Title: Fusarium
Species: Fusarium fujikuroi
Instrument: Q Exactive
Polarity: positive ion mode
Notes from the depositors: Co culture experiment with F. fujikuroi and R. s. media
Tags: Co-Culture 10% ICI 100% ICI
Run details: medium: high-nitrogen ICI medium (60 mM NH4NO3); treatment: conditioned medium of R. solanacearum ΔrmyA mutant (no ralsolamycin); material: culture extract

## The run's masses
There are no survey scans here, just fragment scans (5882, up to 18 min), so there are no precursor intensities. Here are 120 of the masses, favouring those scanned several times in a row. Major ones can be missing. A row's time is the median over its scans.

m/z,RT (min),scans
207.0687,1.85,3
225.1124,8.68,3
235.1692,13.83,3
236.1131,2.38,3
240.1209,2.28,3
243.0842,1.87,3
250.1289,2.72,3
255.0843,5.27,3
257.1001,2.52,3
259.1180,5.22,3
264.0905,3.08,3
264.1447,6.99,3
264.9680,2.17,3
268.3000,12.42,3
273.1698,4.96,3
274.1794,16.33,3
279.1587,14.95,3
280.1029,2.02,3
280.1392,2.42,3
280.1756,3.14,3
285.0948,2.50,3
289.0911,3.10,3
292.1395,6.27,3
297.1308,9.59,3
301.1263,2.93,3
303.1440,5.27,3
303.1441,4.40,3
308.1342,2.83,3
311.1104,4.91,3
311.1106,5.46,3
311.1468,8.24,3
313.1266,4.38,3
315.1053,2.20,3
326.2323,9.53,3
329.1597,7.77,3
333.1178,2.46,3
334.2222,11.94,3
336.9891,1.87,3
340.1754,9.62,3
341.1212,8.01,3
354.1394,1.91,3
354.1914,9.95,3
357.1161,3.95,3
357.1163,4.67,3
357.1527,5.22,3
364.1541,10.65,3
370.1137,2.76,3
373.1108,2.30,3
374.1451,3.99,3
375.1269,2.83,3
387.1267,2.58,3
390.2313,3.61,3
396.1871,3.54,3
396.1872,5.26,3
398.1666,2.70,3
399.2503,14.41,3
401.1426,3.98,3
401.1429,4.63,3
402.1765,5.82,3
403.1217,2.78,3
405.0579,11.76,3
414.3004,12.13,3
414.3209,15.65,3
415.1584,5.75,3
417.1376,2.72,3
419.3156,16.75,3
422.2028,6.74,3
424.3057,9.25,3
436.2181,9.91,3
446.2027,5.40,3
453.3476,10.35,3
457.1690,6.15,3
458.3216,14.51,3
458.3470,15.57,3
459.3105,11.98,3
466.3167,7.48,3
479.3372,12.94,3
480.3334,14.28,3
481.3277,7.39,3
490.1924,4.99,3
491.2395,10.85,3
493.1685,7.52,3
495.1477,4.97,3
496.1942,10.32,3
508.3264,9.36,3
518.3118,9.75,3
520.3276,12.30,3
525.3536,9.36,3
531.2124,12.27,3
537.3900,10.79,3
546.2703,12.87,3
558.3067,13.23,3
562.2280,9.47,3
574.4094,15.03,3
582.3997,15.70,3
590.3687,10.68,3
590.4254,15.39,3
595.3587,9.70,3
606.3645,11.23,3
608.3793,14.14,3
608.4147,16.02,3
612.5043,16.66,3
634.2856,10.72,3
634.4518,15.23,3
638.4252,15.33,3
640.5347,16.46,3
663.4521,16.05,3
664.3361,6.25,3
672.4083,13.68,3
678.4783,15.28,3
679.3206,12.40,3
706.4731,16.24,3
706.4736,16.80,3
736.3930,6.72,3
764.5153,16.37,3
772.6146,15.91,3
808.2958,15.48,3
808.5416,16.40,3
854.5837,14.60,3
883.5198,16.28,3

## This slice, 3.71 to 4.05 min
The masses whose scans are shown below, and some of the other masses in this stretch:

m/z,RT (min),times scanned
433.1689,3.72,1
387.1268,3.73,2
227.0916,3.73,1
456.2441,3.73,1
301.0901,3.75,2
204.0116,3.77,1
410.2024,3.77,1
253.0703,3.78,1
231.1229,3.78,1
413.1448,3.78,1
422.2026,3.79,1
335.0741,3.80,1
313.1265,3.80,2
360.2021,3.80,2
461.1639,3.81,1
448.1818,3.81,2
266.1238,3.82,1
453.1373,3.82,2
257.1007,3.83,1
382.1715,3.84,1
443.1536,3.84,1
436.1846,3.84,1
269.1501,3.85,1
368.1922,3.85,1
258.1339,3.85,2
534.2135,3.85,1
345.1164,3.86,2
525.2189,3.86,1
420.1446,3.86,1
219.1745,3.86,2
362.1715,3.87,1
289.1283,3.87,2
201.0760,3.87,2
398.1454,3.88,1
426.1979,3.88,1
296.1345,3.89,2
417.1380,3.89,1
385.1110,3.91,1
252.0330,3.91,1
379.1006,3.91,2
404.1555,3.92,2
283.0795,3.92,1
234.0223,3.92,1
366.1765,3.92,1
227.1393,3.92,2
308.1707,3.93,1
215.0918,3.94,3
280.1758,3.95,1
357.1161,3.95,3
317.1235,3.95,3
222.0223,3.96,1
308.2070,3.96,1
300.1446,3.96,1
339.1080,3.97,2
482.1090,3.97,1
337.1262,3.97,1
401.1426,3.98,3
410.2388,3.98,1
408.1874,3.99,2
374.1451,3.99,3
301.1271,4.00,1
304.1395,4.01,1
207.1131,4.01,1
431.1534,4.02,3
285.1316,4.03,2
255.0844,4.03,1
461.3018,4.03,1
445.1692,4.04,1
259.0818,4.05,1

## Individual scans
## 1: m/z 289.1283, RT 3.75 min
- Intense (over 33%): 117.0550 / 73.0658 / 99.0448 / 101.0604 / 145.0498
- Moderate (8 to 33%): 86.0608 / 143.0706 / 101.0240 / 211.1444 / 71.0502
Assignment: By mass alone: 117.0550 C5H9O3+, 101.0604 C5H9O2+, 101.0240 C4H5O3+, 99.0448 C5H7O2+, 86.0608 C4H8NO+, 73.0658 C4H9O+, 71.0502 C4H7O+. Formula: undetermined. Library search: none.

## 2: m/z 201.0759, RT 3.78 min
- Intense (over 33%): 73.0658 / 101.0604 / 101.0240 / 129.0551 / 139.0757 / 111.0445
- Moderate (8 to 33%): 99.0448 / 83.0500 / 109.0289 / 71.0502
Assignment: Tentative composition C9H13O5+.
Annotated peaks: 71.0502: C4H7O+ | 73.0658: C4H9O+ | 83.0500: C5H7O+ | 99.0448: C5H7O2+ | 101.0240: C4H5O3+ | 101.0604: C5H9O2+ | 109.0289: C6H5O2+ | 111.0445: C6H7O2+ | 129.0551: C6H9O3+ | 139.0757: C8H11O2+

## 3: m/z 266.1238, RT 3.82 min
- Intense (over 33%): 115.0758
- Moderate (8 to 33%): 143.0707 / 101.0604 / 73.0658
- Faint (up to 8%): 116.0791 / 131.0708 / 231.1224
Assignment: Tentative composition C10H20NO7+.
Annotated peaks: 73.0658: C4H9O+ | 101.0604: C5H9O2+ | 115.0758: C6H11O2+

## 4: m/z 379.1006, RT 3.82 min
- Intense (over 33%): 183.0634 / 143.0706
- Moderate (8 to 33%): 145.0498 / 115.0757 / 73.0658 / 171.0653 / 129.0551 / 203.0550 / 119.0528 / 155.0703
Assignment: By mass alone: 73.0658 C4H9O+. Candidate ion formulas, none certain: C16H20NaO9+ 0.16. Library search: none.

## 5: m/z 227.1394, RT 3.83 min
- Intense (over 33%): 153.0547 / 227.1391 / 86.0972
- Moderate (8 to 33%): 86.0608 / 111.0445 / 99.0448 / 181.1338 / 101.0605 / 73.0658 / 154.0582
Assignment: Likely formula C11H18N2O3 ([M+H]+, ion C11H19N2O3+).
Annotated peaks: 73.0658: C4H9O+ | 86.0608: C4H8NO+ | 86.0972: C5H12N+ | 99.0448: C5H7O2+ | 101.0605: C5H9O2+ | 111.0445: C6H7O2+ | 153.0547: C8H9O3+ | 181.1338: C10H17N2O+ | 227.1391: C11H19N2O3+ (precursor)
Chance of each structure for C11H18N2O3 [M+H]+: CCC(C)C1NC(=O)C2C(O)CCN2C1=O: 6% | CCC(C)C1NC(=O)C2CC(O)CN2C1=O: 5% | CCC(C)C1NC(=O)C2CCC(O)N2C1=O: 3% | something else: 86%

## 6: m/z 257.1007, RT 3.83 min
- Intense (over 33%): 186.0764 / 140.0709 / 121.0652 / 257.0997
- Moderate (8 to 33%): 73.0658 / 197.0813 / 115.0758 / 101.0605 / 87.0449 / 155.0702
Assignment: Losses from the precursor: C2H4O2 to 197.0813. By mass alone: 101.0605 C5H9O2+, 87.0449 C4H7O2+, 73.0658 C4H9O+. Formula: undetermined. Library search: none.

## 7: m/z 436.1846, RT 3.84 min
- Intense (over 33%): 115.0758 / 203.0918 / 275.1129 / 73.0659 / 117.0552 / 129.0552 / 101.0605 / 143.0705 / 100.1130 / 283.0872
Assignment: By mass alone: 117.0552 C5H9O3+, 101.0605 C5H9O2+, 100.1130 C6H14N+, 73.0659 C4H9O+. Formula: undetermined. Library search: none.

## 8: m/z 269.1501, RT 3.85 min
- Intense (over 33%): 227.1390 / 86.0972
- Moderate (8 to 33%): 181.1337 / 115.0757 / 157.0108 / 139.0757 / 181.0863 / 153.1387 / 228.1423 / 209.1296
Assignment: Likely formula C13H20N2O4 ([M+H]+, ion C13H21N2O4+).
Annotated peaks: 86.0972: C5H12N+ | 115.0757: C6H11O2+ | 139.0757: C8H11O2+ | 153.1387: C9H17N2+ | 181.0863: C10H13O3+ | 181.1337: C10H17N2O+ | 209.1296: C11H17N2O2+ | 227.1390: C11H19N2O3+
Chance of each structure for C13H20N2O4 [M+H]+: Nigrosporaamide B, CC(=O)OC1CC2C(=O)NC(CC(C)C)C(=O)N2C1: 10% | something else: 90%

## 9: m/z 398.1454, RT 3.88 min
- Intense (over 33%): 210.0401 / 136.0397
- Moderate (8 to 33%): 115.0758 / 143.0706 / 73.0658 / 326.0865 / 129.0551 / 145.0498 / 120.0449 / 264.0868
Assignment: Tentative composition C18H24NO9+.
Annotated peaks: 73.0658: C4H9O+ | 115.0758: C6H11O2+ | 120.0449: C7H6NO+ | 129.0551: C6H9O3+ | 136.0397: C7H6NO2+ | 145.0498: C6H9O4+ | 210.0401: C9H8NO5+ | 264.0868: C13H14NO5+ | 326.0865: C14H16NO8+

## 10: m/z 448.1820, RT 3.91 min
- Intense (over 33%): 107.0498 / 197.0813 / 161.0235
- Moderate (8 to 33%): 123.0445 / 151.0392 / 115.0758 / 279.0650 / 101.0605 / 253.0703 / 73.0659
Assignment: By mass alone: 101.0605 C5H9O2+, 73.0659 C4H9O+. Formula: undetermined. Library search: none.

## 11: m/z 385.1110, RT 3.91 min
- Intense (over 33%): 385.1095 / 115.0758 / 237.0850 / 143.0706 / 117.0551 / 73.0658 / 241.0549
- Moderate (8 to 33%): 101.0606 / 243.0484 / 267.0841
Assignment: By mass alone: 117.0551 C5H9O3+, 101.0606 C5H9O2+, 73.0658 C4H9O+. Candidate ion formulas, none certain: C11H22N4O9P+ 0.10. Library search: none.

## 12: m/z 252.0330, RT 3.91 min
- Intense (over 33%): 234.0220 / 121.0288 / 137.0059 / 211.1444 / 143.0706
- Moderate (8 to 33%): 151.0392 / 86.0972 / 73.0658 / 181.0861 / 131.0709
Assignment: Candidate ion formulas, none certain: C11H10NO4S+ 0.17. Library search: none.

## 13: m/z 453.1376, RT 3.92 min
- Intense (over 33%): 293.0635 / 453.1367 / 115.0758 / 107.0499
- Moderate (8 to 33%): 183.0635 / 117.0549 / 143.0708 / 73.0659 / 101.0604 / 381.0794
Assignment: By mass alone: 117.0549 C5H9O3+, 107.0499 C7H7O+, 73.0659 C4H9O+. Formula: undetermined. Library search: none.

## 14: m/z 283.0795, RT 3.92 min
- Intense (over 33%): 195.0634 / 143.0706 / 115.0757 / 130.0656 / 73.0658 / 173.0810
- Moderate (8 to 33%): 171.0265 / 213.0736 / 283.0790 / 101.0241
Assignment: Tentative composition C11H16NaO7+. Another ion of the same compound would help confirm this.
Annotated peaks: 73.0658: C4H9O+ | 101.0241: C4H5O3+ | 115.0757: C6H11O2+ | 171.0265: C5H8NaO5+ | 173.0810: C8H13O4+ | 195.0634: C8H12NaO4+ | 213.0736: C8H14NaO5+ | 283.0790: C11H16NaO7+ (precursor)

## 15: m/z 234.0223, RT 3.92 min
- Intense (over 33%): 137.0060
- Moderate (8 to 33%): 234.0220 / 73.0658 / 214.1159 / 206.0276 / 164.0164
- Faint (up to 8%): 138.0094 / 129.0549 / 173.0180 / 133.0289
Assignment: Losses from the precursor: CO to 206.0276. Candidate ion formulas, none certain: C11H8NO3S+ 0.32. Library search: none.

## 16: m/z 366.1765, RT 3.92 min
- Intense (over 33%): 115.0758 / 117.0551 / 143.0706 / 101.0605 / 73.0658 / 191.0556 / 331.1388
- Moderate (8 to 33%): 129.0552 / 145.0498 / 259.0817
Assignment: Candidate ion formulas, none certain: C15H28NO9+ 0.51. If C15H28NO9+: assigned product ions: 331.1388 C15H23O8+, 191.0556 C7H11O6+, 145.0498 C6H9O4+, 129.0552 C6H9O3+, 117.0551 C5H9O3+, 115.0758 C6H11O2+, 101.0605 C5H9O2+, 73.0658 C4H9O+. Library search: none.

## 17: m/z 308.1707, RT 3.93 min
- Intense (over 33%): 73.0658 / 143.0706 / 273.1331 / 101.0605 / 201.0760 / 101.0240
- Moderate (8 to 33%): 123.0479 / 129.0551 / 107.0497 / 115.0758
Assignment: By mass alone: 101.0605 C5H9O2+, 101.0240 C4H5O3+, 73.0658 C4H9O+. Candidate ion formulas, none certain: C13H26NO7+ 0.49. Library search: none.

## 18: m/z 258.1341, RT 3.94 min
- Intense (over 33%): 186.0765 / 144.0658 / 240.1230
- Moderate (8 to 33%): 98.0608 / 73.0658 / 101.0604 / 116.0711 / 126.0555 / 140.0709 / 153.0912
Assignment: Tentative composition C12H20NO5+.
Annotated peaks: 73.0658: C4H9O+ | 98.0608: C5H8NO+ | 101.0604: C5H9O2+ | 116.0711: C5H10NO2+ | 126.0555: C6H8NO2+ | 140.0709: C7H10NO2+ | 144.0658: C6H10NO3+ | 153.0912: C9H13O2+ | 186.0765: C8H12NO4+ | 240.1230: C12H18NO4+

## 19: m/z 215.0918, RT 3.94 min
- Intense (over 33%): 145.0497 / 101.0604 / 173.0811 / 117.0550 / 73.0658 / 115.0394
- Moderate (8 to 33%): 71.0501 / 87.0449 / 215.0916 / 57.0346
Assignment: Losses from the precursor: C2H2O to 173.0811. By mass alone: 117.0550 C5H9O3+, 115.0394 C5H7O3+, 101.0604 C5H9O2+, 87.0449 C4H7O2+, 73.0658 C4H9O+, 71.0501 C4H7O+, 57.0346 C3H5O+. Formula: undetermined. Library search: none.

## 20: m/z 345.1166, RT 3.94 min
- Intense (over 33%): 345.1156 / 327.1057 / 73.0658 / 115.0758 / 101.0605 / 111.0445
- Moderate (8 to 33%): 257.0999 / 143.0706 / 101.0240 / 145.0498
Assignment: Tentative composition C13H22NaO9+.
Annotated peaks: 73.0658: C4H9O+ | 101.0240: C4H5O3+ | 101.0605: C5H9O2+ | 111.0445: C6H7O2+ | 115.0758: C6H11O2+ | 145.0498: C6H9O4+ | 257.0999: C10H18NaO6+ | 327.1057: C13H20NaO8+ | 345.1156: C13H22NaO9+ (precursor)

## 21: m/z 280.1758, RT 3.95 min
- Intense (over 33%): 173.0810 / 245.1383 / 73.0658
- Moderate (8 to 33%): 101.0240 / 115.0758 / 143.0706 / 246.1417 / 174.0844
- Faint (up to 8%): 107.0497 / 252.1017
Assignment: By mass alone: 73.0658 C4H9O+. Candidate ion formulas, none certain: C12H26NO6+ 0.12. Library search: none.

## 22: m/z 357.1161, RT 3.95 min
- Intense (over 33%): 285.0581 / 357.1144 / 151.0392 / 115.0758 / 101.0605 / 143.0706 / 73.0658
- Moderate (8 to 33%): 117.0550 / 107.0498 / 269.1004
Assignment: By mass alone: 117.0550 C5H9O3+, 101.0605 C5H9O2+, 73.0658 C4H9O+. Formula: undetermined. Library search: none.

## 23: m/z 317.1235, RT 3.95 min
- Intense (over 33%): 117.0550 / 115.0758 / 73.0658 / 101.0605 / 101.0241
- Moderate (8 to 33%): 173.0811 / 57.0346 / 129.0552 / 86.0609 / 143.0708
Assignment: By mass alone: 117.0550 C5H9O3+, 101.0605 C5H9O2+, 101.0241 C4H5O3+, 86.0609 C4H8NO+, 73.0658 C4H9O+, 57.0346 C3H5O+. Formula: undetermined. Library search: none.

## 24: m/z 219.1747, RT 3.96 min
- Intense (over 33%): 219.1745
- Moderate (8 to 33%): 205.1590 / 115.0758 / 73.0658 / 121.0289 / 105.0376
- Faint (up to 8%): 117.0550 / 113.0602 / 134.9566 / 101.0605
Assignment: Tentative composition C15H23O+.

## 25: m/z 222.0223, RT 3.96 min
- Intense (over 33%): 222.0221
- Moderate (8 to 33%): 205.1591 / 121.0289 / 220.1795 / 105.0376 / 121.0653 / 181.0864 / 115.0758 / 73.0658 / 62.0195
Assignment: Formula: undetermined. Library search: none.

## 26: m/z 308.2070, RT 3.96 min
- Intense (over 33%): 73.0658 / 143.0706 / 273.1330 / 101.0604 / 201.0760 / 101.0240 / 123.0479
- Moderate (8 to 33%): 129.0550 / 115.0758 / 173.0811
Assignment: By mass alone: 101.0604 C5H9O2+, 101.0240 C4H5O3+, 73.0658 C4H9O+. Formula: undetermined. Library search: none.

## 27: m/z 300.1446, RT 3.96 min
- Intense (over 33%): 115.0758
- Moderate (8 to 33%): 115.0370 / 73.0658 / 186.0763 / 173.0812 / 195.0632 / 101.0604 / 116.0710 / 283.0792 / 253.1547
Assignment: Tentative composition C14H22NO6+.
Annotated peaks: 73.0658: C4H9O+ | 101.0604: C5H9O2+ | 115.0758: C6H11O2+ | 116.0710: C5H10NO2+ | 173.0812: C8H13O4+ | 186.0763: C8H12NO4+

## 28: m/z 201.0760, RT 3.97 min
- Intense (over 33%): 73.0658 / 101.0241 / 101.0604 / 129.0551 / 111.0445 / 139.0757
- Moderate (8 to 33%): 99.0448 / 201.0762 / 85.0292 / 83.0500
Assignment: Tentative composition C9H13O5+.
Annotated peaks: 73.0658: C4H9O+ | 83.0500: C5H7O+ | 85.0292: C4H5O2+ | 99.0448: C5H7O2+ | 101.0241: C4H5O3+ | 101.0604: C5H9O2+ | 111.0445: C6H7O2+ | 129.0551: C6H9O3+ | 139.0757: C8H11O2+ | 201.0762: C9H13O5+ (precursor)

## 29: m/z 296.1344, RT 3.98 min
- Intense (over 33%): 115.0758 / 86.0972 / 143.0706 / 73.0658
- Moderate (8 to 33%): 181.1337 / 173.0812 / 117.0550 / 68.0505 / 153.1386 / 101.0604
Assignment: Candidate ion formulas, none certain: C11H22NO8+ 0.57. If C11H22NO8+: assigned product ions: 173.0812 C8H13O4+, 117.0550 C5H9O3+, 115.0758 C6H11O2+, 101.0604 C5H9O2+, 73.0658 C4H9O+. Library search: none.

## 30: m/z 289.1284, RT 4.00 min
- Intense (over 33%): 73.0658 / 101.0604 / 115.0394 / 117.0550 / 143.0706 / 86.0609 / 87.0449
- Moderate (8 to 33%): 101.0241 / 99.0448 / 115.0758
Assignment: By mass alone: 117.0550 C5H9O3+, 115.0394 C5H7O3+, 101.0604 C5H9O2+, 101.0241 C4H5O3+, 99.0448 C5H7O2+, 87.0449 C4H7O2+, 86.0609 C4H8NO+, 73.0658 C4H9O+. Formula: undetermined. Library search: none.

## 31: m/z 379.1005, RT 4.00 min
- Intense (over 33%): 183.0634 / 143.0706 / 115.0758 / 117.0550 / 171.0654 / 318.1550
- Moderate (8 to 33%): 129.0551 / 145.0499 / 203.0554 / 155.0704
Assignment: By mass alone: 117.0550 C5H9O3+. Candidate ion formulas, none certain: C16H20NaO9+ 0.23. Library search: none.

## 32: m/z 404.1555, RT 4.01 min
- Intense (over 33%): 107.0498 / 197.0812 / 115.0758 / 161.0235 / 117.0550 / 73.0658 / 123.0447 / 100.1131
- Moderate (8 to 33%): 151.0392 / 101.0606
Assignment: Candidate ion formulas, none certain: C17H26NO10+ 0.79. If C17H26NO10+: assigned ions: 197.0812 C10H13O4+, 161.0235 C9H5O3+, 151.0392 C8H7O3+, 123.0447 C7H7O2+, 117.0550 C5H9O3+, 115.0758 C6H11O2+, 107.0498 C7H7O+, 101.0606 C5H9O2+, 73.0658 C4H9O+. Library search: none.

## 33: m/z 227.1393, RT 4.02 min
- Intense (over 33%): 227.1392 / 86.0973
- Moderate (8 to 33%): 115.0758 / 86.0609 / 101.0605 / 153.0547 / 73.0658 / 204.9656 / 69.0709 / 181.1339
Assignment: Likely formula C11H18N2O3 ([M+H]+, ion C11H19N2O3+). Class: Carboxylic acids and derivatives.
Annotated peaks: 69.0709: C5H9+ | 73.0658: C4H9O+ | 86.0609: C4H8NO+ | 86.0973: C5H12N+ | 101.0605: C5H9O2+ | 115.0758: C6H11O2+ | 153.0547: C8H9O3+ | 181.1339: C10H17N2O+ | 227.1392: C11H19N2O3+ (precursor)
Chance of each structure for C11H18N2O3 [M+H]+: CCC(C)C1NC(=O)C2C(O)CCN2C1=O: 6% | CCC(C)C1NC(=O)C2CC(O)CN2C1=O: 5% | CCC(C)C1NC(=O)C2CCC(O)N2C1=O: 3% | something else: 86%

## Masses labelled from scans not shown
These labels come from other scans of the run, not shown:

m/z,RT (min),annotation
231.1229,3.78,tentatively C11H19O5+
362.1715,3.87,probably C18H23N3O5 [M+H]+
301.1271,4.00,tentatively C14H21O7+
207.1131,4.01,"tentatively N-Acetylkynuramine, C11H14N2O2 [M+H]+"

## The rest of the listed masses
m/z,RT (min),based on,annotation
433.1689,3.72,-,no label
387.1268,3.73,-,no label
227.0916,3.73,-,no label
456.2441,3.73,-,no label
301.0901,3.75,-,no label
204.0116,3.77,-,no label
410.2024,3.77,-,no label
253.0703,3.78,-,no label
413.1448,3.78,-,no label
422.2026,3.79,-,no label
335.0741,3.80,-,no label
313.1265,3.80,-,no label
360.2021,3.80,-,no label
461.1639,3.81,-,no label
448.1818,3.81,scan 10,no label
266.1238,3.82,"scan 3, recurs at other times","tentatively C10H20NO7+ (perhaps background, or a peak's tail)"
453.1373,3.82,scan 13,no label
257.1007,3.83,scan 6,no label
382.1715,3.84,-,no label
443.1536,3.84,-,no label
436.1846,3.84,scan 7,no label
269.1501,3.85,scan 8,probably C13H20N2O4 [M+H]+
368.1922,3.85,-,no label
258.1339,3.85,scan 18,tentatively C12H20NO5+
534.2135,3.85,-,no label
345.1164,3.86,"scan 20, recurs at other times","tentatively C13H22NaO9+ (perhaps background, or a peak's tail)"
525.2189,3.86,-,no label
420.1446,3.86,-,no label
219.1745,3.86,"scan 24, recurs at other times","tentatively C15H23O+ (perhaps background, or a peak's tail)"
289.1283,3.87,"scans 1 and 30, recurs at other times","no label (perhaps background, or a peak's tail)"
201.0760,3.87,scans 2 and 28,tentatively C9H13O5+
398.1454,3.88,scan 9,tentatively C18H24NO9+
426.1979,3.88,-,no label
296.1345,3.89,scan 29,no label
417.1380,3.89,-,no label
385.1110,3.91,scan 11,no label
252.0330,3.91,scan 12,no label
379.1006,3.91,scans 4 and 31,no label
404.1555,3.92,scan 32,no label
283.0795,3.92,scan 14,tentatively C11H16NaO7+
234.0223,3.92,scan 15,no label
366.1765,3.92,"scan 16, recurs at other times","no label (perhaps background, or a peak's tail)"
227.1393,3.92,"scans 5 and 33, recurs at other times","probably C11H18N2O3 [M+H]+ (perhaps background, or a peak's tail)"
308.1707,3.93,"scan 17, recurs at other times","no label (perhaps background, or a peak's tail)"
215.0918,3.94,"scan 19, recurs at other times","no label (perhaps background, or a peak's tail)"
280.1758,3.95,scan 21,no label
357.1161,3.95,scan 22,no label
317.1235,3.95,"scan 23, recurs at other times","no label (perhaps background, or a peak's tail)"
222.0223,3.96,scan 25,no label
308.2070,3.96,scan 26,no label
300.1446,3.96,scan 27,tentatively C14H22NO6+
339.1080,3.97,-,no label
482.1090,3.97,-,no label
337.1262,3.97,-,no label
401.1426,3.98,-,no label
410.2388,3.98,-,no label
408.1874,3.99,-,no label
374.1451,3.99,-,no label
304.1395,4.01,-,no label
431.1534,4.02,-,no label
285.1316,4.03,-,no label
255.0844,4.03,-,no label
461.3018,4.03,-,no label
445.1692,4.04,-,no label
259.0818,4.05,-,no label